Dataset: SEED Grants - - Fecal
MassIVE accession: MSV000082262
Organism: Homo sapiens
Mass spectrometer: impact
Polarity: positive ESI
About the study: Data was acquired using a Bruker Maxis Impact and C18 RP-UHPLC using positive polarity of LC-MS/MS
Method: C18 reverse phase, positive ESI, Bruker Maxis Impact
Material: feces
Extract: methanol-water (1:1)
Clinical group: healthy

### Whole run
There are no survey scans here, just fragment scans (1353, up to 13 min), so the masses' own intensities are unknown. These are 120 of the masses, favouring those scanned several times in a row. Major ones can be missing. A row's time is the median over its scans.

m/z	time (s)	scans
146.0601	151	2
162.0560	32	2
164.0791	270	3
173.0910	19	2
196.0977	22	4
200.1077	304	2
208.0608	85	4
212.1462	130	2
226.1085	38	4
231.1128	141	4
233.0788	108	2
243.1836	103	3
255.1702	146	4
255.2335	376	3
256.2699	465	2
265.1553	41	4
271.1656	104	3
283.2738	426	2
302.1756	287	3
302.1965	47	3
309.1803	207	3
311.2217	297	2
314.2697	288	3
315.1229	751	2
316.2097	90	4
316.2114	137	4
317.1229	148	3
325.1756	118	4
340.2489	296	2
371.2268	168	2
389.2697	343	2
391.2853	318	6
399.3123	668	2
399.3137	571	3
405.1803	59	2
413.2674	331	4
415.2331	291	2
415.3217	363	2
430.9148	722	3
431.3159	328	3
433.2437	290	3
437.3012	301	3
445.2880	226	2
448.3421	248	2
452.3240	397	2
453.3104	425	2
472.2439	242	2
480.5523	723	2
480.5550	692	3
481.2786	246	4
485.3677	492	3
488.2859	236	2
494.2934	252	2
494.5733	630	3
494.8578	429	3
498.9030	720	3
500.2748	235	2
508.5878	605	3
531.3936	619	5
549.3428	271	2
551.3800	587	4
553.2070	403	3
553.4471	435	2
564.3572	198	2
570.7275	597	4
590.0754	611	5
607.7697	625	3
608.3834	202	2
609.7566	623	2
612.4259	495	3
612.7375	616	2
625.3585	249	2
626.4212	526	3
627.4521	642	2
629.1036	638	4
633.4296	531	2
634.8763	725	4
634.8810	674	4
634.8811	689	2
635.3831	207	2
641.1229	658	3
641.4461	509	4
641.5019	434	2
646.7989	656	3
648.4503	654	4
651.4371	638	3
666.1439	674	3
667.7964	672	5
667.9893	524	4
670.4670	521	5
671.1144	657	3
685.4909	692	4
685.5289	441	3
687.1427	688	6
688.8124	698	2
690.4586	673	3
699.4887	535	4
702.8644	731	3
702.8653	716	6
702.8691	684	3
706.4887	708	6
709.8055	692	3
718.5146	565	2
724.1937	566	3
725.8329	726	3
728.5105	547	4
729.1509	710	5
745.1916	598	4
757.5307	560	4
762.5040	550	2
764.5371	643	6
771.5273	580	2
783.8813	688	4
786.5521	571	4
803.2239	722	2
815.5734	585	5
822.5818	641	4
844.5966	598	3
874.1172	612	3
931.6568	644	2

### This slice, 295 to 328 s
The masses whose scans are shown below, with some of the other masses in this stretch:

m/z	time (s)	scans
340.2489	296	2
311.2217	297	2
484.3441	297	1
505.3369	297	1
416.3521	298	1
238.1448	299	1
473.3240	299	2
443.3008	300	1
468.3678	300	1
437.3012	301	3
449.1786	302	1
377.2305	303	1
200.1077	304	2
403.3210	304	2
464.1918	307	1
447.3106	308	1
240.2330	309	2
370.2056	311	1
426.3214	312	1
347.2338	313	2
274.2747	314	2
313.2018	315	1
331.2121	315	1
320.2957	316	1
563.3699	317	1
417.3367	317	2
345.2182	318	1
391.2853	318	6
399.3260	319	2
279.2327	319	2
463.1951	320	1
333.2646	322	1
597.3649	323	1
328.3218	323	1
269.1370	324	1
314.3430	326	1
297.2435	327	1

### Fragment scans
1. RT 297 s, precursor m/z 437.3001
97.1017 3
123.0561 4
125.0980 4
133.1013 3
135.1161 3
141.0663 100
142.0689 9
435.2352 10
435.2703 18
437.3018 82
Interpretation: Formula candidates: C24H41N2O5+, score 0.55. If right, neutral C24H40N2O5, [M+H]+. Under C24H41N2O5+: fragment formulas: 141.0663 C6H9N2O2+, 125.0980 C8H13O+, 123.0561 C6H7N2O+.

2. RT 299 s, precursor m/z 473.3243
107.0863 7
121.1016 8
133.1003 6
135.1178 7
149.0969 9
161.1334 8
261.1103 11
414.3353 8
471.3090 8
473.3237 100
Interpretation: Ion formula probably C27H46NaO5+. This ion alone may not settle the call.
Peak assignments: 107.0863 C8H11+; 121.1016 C9H13+; 135.1178 C10H15+; 149.0969 C10H13O+; 161.1334 C12H17+; 261.1103 C13H18NaO4+; 473.3237 C27H46NaO5+ (precursor)

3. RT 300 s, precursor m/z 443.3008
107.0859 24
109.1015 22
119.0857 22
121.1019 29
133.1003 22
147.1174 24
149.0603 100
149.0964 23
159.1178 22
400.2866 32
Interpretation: Formula candidates: C24H43O7+, score 0.36. Small ions: 159.1178 C12H15+, 121.1019 C9H13+.

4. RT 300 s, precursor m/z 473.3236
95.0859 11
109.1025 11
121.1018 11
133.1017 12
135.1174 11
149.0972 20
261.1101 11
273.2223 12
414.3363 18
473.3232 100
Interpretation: Ion formula probably C27H46NaO5+. This ion alone may not settle the call.
Peak assignments: 95.0859 C7H11+; 109.1025 C8H13+; 121.1018 C9H13+; 133.1017 C10H13+; 135.1174 C10H15+; 149.0972 C10H13O+; 261.1101 C13H18NaO4+; 473.3232 C27H46NaO5+ (precursor)

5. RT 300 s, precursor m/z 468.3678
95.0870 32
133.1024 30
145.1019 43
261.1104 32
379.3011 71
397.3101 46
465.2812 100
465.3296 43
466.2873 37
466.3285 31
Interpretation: Ion formula probably C27H50NO5+.
Peak assignments: 95.0870 C7H11+; 133.1024 C10H13+; 145.1019 C11H13+; 379.3011 C27H39O+; 397.3101 C27H41O2+
Ranked candidates for C27H46O5 [M+NH4]+: CCC1C(O)C2C(CC(O)C3(C)C(C(C)CC(C)C(=O)O)CCC23)C2(C)CCC(O)CC12 0.10; none of these 0.90

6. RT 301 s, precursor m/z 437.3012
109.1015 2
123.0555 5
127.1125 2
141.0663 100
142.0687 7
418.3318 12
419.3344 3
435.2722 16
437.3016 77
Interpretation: Formula candidates: C24H41N2O5+, score 0.09.

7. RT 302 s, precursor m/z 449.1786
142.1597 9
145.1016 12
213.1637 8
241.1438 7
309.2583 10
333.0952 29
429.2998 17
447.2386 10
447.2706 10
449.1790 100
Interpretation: Small ions: 142.1597 C9H20N+.

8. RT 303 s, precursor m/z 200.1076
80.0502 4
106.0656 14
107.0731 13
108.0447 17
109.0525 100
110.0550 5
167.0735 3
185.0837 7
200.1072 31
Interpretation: Tentatively 3-(4-methylanilino)phenol, Cc1ccc(Nc2cccc(O)c2)cc1 or a related isomer (C13H13NO, [M+H]+).
Peak assignments: 106.0656 C7H8N+ (loss of C6H6O); 108.0447 C6H6NO+ (loss of C7H8); 200.1072 C13H14NO+ (precursor)

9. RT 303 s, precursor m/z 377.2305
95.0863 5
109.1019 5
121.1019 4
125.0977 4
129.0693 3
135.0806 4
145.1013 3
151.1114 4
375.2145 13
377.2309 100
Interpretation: Small ions: 121.1019 C9H13+, 109.1019 C8H13+, 95.0863 C7H11+.

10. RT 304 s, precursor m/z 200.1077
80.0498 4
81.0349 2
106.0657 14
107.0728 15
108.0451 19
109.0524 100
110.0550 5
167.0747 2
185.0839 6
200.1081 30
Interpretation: Tentatively 3-(4-methylanilino)phenol, Cc1ccc(Nc2cccc(O)c2)cc1 or a related isomer (C13H13NO, [M+H]+).
Peak assignments: 106.0657 C7H8N+ (loss of C6H6O); 108.0451 C6H6NO+ (loss of C7H8); 200.1081 C13H14NO+ (precursor)

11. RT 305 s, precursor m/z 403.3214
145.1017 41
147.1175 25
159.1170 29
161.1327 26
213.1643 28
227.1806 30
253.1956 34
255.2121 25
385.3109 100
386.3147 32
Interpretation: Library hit: CC(CCC(O)CCO)C1CCC2C3C(O)CC4CC(O)CCC4(C)C3CC(O)C12C; C26H46O5; [M+H-2H2O]+.
Peak assignments: 145.1017 C11H13+; 147.1175 C11H15+; 159.1170 C12H15+; 161.1327 C12H17+; 213.1643 C16H21+; 227.1806 C17H23+; 255.2121 C19H27+; 385.3109 C26H41O2+ (loss of H2O)

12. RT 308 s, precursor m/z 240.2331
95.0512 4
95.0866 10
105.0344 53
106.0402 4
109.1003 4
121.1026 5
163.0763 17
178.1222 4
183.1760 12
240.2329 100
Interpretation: The ion is C15H30NO+. This scan alone may not settle the call.

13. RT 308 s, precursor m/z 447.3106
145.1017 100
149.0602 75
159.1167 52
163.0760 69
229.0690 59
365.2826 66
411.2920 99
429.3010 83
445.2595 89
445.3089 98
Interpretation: Ion formula probably C27H43O5+.
Peak assignments: 145.1017 C11H13+; 149.0602 C9H9O2+; 159.1167 C12H15+; 163.0760 C10H11O2+; 365.2826 C26H37O+; 411.2920 C27H39O3+ (loss of 2 H2O); 429.3010 C27H41O4+ (loss of H2O)

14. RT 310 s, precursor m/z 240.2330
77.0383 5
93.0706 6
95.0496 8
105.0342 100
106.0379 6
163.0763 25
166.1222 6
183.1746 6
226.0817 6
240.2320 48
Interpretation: The ion is C15H30NO+. This scan alone may not settle the call.

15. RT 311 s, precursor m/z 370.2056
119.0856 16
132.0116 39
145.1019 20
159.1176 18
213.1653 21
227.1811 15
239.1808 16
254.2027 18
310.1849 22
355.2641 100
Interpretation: Ion formula probably C19H32NO4S+.
Peak assignments: 119.0856 C9H11+; 132.0116 C4H6NO2S+; 145.1019 C11H13+; 159.1176 C12H15+; 213.1653 C16H21+; 227.1811 C17H23+; 239.1808 C18H23+; 310.1849 C17H28NO2S+ (loss of C2H4O2)

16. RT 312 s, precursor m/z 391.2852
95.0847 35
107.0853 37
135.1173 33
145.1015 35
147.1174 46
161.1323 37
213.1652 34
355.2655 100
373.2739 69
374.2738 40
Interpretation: The ion is C24H39O4+. Likely class: Steroids and steroid derivatives.
Peak assignments: 95.0847 C7H11+; 107.0853 C8H11+; 135.1173 C10H15+; 145.1015 C11H13+; 147.1174 C11H15+; 161.1323 C12H17+; 213.1652 C16H21+; 355.2655 C24H35O2+ (loss of 2 H2O); 373.2739 C24H37O3+ (loss of H2O)

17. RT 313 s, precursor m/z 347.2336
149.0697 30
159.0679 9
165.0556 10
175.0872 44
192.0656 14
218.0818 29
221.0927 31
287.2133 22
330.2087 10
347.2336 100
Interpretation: The ion is C20H31N2O3+. This scan alone may not settle the call.
Peak assignments: 165.0556 C9H9O3+; 175.0872 C10H11N2O+; 192.0656 C10H10NO3+; 218.0818 C12H12NO3+; 221.0927 C11H13N2O3+; 287.2133 C18H27N2O+ (loss of C2H4O2); 330.2087 C20H28NO3+ (loss of NH3); 347.2336 C20H31N2O3+ (precursor)

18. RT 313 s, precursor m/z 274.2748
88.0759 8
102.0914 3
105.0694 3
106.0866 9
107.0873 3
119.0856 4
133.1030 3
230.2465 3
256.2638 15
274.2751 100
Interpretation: Tentatively Lauryldiethanolamine, CCCCCCCCCCCCN(CCO)CCO or a related isomer (C16H35NO2, [M+H]+).
Peak assignments: 88.0759 C4H10NO+; 102.0914 C5H12NO+; 106.0866 C4H12NO2+; 230.2465 C14H32NO+ (loss of C2H4O); 256.2638 C16H34NO+ (loss of H2O); 274.2751 C16H36NO2+ (precursor)

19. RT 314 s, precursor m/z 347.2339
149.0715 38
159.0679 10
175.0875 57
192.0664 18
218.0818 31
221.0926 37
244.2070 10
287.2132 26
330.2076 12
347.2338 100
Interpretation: C20H31N2O3+; most likely C20H30N2O3 as [M+H]+. No structure assigned. This scan alone may not settle the call.
Peak assignments: 149.0715 C8H9N2O+; 175.0875 C10H11N2O+; 192.0664 C10H10NO3+; 218.0818 C12H12NO3+; 221.0926 C11H13N2O3+; 244.2070 C17H26N+; 287.2132 C18H27N2O+ (loss of C2H4O2); 330.2076 C20H28NO3+ (loss of NH3); 347.2338 C20H31N2O3+ (precursor)

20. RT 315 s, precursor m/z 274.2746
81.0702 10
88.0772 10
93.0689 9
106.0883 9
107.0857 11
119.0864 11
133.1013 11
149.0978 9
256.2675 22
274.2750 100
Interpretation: Ion formula probably C16H36NO2+. This scan alone may not settle the call.

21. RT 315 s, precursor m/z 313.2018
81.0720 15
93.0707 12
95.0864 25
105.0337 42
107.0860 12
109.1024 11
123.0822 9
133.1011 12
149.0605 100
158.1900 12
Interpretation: Ion formula probably C17H29O5+.
Peak assignments: 93.0707 C7H9+; 95.0864 C7H11+; 105.0337 C7H5O+; 107.0860 C8H11+; 109.1024 C8H13+; 123.0822 C8H11O+; 133.1011 C10H13+; 149.0605 C9H9O2+
Ranked candidates for C17H28O5 [M+H]+: Methynolide, CCC1OC(=O)C(C)C(O)C(C)CC(C)C(=O)C=CC1(C)O 0.06; Dihydrobotrydial, CC(=O)OC1CC(C)C2C(O)OCC3(C)CC(C)(C)C1C23O 0.04; Neomethynolide, CC1CC(C)C(O)C(C)C(=O)OC(C(C)O)C(C)C=CC1=O 0.03; none of these 0.87

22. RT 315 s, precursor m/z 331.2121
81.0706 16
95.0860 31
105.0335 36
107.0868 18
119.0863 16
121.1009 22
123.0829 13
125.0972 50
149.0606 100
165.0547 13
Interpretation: Ion formula probably C17H31O6+. This ion alone may not settle the call.
Peak assignments: 81.0706 C6H9+; 95.0860 C7H11+; 105.0335 C7H5O+; 107.0868 C8H11+; 119.0863 C9H11+; 121.1009 C9H13+; 125.0972 C8H13O+; 149.0606 C9H9O2+; 165.0547 C9H9O3+

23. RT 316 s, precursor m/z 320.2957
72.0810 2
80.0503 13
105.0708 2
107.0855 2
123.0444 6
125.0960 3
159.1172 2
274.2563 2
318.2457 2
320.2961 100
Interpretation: C21H38NO+; most likely C21H38NO as [M]+. No structure assigned. This scan alone may not settle the call.
Peak assignments: 72.0810 C4H10N+; 80.0503 C5H6N+; 105.0708 C8H9+; 107.0855 C8H11+; 125.0960 C8H13O+; 159.1172 C12H15+; 274.2563 C19H32N+ (loss of C2H6O); 320.2961 C21H38NO+ (precursor)
Ranked candidates for C21H38NO [M]+: 16-pyridin-1-ium-1-ylhexadecan-1-ol, OCCCCCCCCCCCCCCCC[n+]1ccccc1 0.15; none of these 0.85

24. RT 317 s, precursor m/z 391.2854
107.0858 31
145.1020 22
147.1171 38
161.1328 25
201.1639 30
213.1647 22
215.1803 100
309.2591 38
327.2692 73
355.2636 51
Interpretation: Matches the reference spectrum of 12-Ketolithocholic acid. Formula C24H38O4, ion [M+H]+, structure CC(CCC(=O)O)C1CCC2C3CCC4CC(O)CCC4(C)C3CC(=O)C12C.
Peak assignments: 107.0858 C8H11+; 145.1020 C11H13+; 147.1171 C11H15+; 161.1328 C12H17+; 201.1639 C15H21+; 213.1647 C16H21+; 215.1803 C16H23+; 309.2591 C23H33+; 327.2692 C23H35O+ (loss of CH2O2 + H2O); 355.2636 C24H35O2+ (loss of 2 H2O)

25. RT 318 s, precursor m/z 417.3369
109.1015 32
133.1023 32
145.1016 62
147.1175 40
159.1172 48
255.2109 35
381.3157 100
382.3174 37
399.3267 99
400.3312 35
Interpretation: C27H45O3+; most likely C27H48O5 as [M+H-2H2O]+. No structure assigned.
Peak assignments: 109.1015 C8H13+; 133.1023 C10H13+; 145.1016 C11H13+; 147.1175 C11H15+; 159.1172 C12H15+; 255.2109 C19H27+; 381.3157 C27H41O+ (loss of 2 H2O); 399.3267 C27H43O2+ (loss of H2O)
Ranked candidates for C27H48O5 [M+H-2H2O]+: CC(CO)CC(O)CC(C)C1CCC2C3C(O)CC4CC(O)CCC4(C)C3CC(O)C12C 0.06; Latimerol, CC(CCCC(CO)CO)C1CCC2C3C(O)CC4CC(O)CCC4(C)C3CC(O)C12C 0.05; 5beta-Bufol, CC(CCCC(C)(O)CO)C1CCC2C3C(O)CC4CC(O)CCC4(C)C3CC(O)C12C 0.04; none of these 0.85

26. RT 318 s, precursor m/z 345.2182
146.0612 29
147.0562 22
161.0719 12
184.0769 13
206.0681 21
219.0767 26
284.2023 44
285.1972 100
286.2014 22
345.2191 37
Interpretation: C20H29N2O3+; most likely C20H28N2O3 as [M+H]+. No structure assigned.
Peak assignments: 146.0612 C9H8NO+; 147.0562 C8H7N2O+; 161.0719 C9H9N2O+; 184.0769 C12H10NO+; 219.0767 C11H11N2O3+; 284.2023 C19H26NO+ (loss of CH3NO2); 285.1972 C18H25N2O+ (loss of C2H4O2); 345.2191 C20H29N2O3+ (precursor)

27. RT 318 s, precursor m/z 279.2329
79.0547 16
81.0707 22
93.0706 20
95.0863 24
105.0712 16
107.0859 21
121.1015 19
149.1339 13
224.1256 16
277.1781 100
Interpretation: Ion formula probably C18H31O2+.
Peak assignments: 79.0547 C6H7+; 81.0707 C6H9+; 93.0706 C7H9+; 95.0863 C7H11+; 105.0712 C8H9+; 107.0859 C8H11+; 121.1015 C9H13+; 149.1339 C11H17+

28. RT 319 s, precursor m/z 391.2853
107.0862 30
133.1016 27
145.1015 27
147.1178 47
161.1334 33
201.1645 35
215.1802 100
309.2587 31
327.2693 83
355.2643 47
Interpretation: [M+H]+ of 12-Ketolithocholic acid (C24H38O4); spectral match. CC(CCC(=O)O)C1CCC2C3CCC4CC(O)CCC4(C)C3CC(=O)C12C Isomers are not excluded.
Peak assignments: 107.0862 C8H11+; 133.1016 C10H13+; 145.1015 C11H13+; 147.1178 C11H15+; 161.1334 C12H17+; 201.1645 C15H21+; 215.1802 C16H23+; 309.2587 C23H33+; 327.2693 C23H35O+ (loss of CH2O2 + H2O); 355.2643 C24H35O2+ (loss of 2 H2O)

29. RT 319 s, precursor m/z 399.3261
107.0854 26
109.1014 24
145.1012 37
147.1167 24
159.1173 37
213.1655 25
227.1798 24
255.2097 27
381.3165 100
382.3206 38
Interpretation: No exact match. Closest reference: trihydroxycholestanoic acid, CC(CCCC(C)C1CCC2C3C(O)CC4CC(O)CCC4(C)C3CC(O)C12C)C(=O)O ([M+H-2H2O]+ 415.3207), shifted by -15.9949 (-O). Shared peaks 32, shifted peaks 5. Ion formula C27H43O2+. The formula is firmer than the structure.
Peak assignments: 107.0854 C8H11+; 109.1014 C8H13+; 145.1012 C11H13+; 147.1167 C11H15+; 159.1173 C12H15+; 213.1655 C16H21+; 227.1798 C17H23+; 255.2097 C19H27+; 381.3165 C27H41O+ (loss of H2O)

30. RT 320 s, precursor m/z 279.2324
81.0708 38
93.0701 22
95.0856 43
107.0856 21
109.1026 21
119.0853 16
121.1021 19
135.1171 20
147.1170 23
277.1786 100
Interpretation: Ion formula probably C18H31O2+.
Peak assignments: 81.0708 C6H9+; 93.0701 C7H9+; 95.0856 C7H11+; 107.0856 C8H11+; 109.1026 C8H13+; 119.0853 C9H11+; 121.1021 C9H13+; 135.1171 C10H15+; 147.1170 C11H15+

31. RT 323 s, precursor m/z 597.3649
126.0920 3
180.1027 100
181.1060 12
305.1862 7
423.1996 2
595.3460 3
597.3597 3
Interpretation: [M+H]+ of C33H48N4O6, probably Stercobilinogen, CCC1C(=O)NC(Cc2[nH]c(Cc3[nH]c(CC4NC(=O)C(C)C4CC)c(C)c3CCC(=O)O)c(CCC(=O)O)c2C)C1C. Likely class: Tetrapyrroles and derivatives.
Peak assignments: 180.1027 C10H14NO2+
Ranked candidates for C33H48N4O6 [M+H]+: Stercobilinogen, CCC1C(=O)NC(Cc2[nH]c(Cc3[nH]c(CC4NC(=O)C(C)C4CC)c(C)c3CCC(=O)O)c(CCC(=O)O)c2C)C1C 0.71; none of these 0.29

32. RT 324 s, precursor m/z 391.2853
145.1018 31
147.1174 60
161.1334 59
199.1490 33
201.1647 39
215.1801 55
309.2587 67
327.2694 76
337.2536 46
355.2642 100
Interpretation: Level 2: 12-Ketolithocholic acid | C24H38O4 | [M+H]+ | CC(CCC(=O)O)C1CCC2C3CCC4CC(O)CCC4(C)C3CC(=O)C12C.
Peak assignments: 145.1018 C11H13+; 147.1174 C11H15+; 161.1334 C12H17+; 199.1490 C15H19+; 201.1647 C15H21+; 215.1801 C16H23+; 309.2587 C23H33+; 327.2694 C23H35O+ (loss of CH2O2 + H2O); 337.2536 C24H33O+ (loss of 3 H2O); 355.2642 C24H35O2+ (loss of 2 H2O)

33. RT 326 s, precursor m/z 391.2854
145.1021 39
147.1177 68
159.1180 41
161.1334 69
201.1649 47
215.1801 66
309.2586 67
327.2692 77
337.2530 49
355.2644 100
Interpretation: [M+H]+ of 12-Ketolithocholic acid (C24H38O4); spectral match. CC(CCC(=O)O)C1CCC2C3CCC4CC(O)CCC4(C)C3CC(=O)C12C.
Peak assignments: 145.1021 C11H13+; 147.1177 C11H15+; 159.1180 C12H15+; 161.1334 C12H17+; 201.1649 C15H21+; 215.1801 C16H23+; 309.2586 C23H33+; 327.2692 C23H35O+ (loss of CH2O2 + H2O); 337.2530 C24H33O+ (loss of 3 H2O); 355.2644 C24H35O2+ (loss of 2 H2O)

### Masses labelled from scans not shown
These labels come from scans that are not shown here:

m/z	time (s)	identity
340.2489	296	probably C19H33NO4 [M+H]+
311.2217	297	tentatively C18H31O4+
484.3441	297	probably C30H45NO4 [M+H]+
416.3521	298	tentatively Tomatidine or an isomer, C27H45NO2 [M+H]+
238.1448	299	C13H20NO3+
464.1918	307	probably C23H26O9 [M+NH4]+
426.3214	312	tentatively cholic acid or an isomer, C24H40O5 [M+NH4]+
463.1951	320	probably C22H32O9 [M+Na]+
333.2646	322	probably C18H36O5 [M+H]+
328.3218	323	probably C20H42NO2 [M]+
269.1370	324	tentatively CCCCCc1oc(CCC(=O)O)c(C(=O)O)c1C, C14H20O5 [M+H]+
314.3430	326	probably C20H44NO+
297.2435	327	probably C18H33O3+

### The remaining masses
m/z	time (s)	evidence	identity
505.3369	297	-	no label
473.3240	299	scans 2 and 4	tentatively C27H46NaO5+
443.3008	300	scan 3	no label
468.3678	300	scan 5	tentatively C27H50NO5+
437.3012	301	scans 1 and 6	no label
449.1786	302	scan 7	no label
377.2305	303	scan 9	no label
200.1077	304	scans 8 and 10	tentatively 3-(4-methylanilino)phenol or an isomer, C13H13NO [M+H]+
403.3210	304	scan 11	putatively CC(CCC(O)CCO)C1CCC2C3C(O)CC4CC(O)CCC4(C)C3CC(O)C12C, C26H46O5 [M+H-2H2O]+
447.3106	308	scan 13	tentatively C27H43O5+
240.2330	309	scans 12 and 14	probably C15H30NO+
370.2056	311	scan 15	tentatively C19H32NO4S+
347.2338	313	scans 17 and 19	probably C20H30N2O3 [M+H]+
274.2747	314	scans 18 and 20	tentatively Lauryldiethanolamine or an isomer, C16H35NO2 [M+H]+, usually a lab contaminant
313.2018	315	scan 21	tentatively C17H29O5+
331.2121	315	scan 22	tentatively C17H31O6+
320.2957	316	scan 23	probably C21H38NO [M]+
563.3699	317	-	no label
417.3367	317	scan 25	probably C27H48O5 [M+H-2H2O]+
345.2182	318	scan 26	probably C20H28N2O3 [M+H]+
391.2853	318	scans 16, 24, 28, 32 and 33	putatively 12-Ketolithocholic acid, C24H38O4 [M+H]+
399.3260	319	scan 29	C27H43O2+
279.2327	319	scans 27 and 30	tentatively C18H31O2+
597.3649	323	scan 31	likely Stercobilinogen, C33H48N4O6 [M+H]+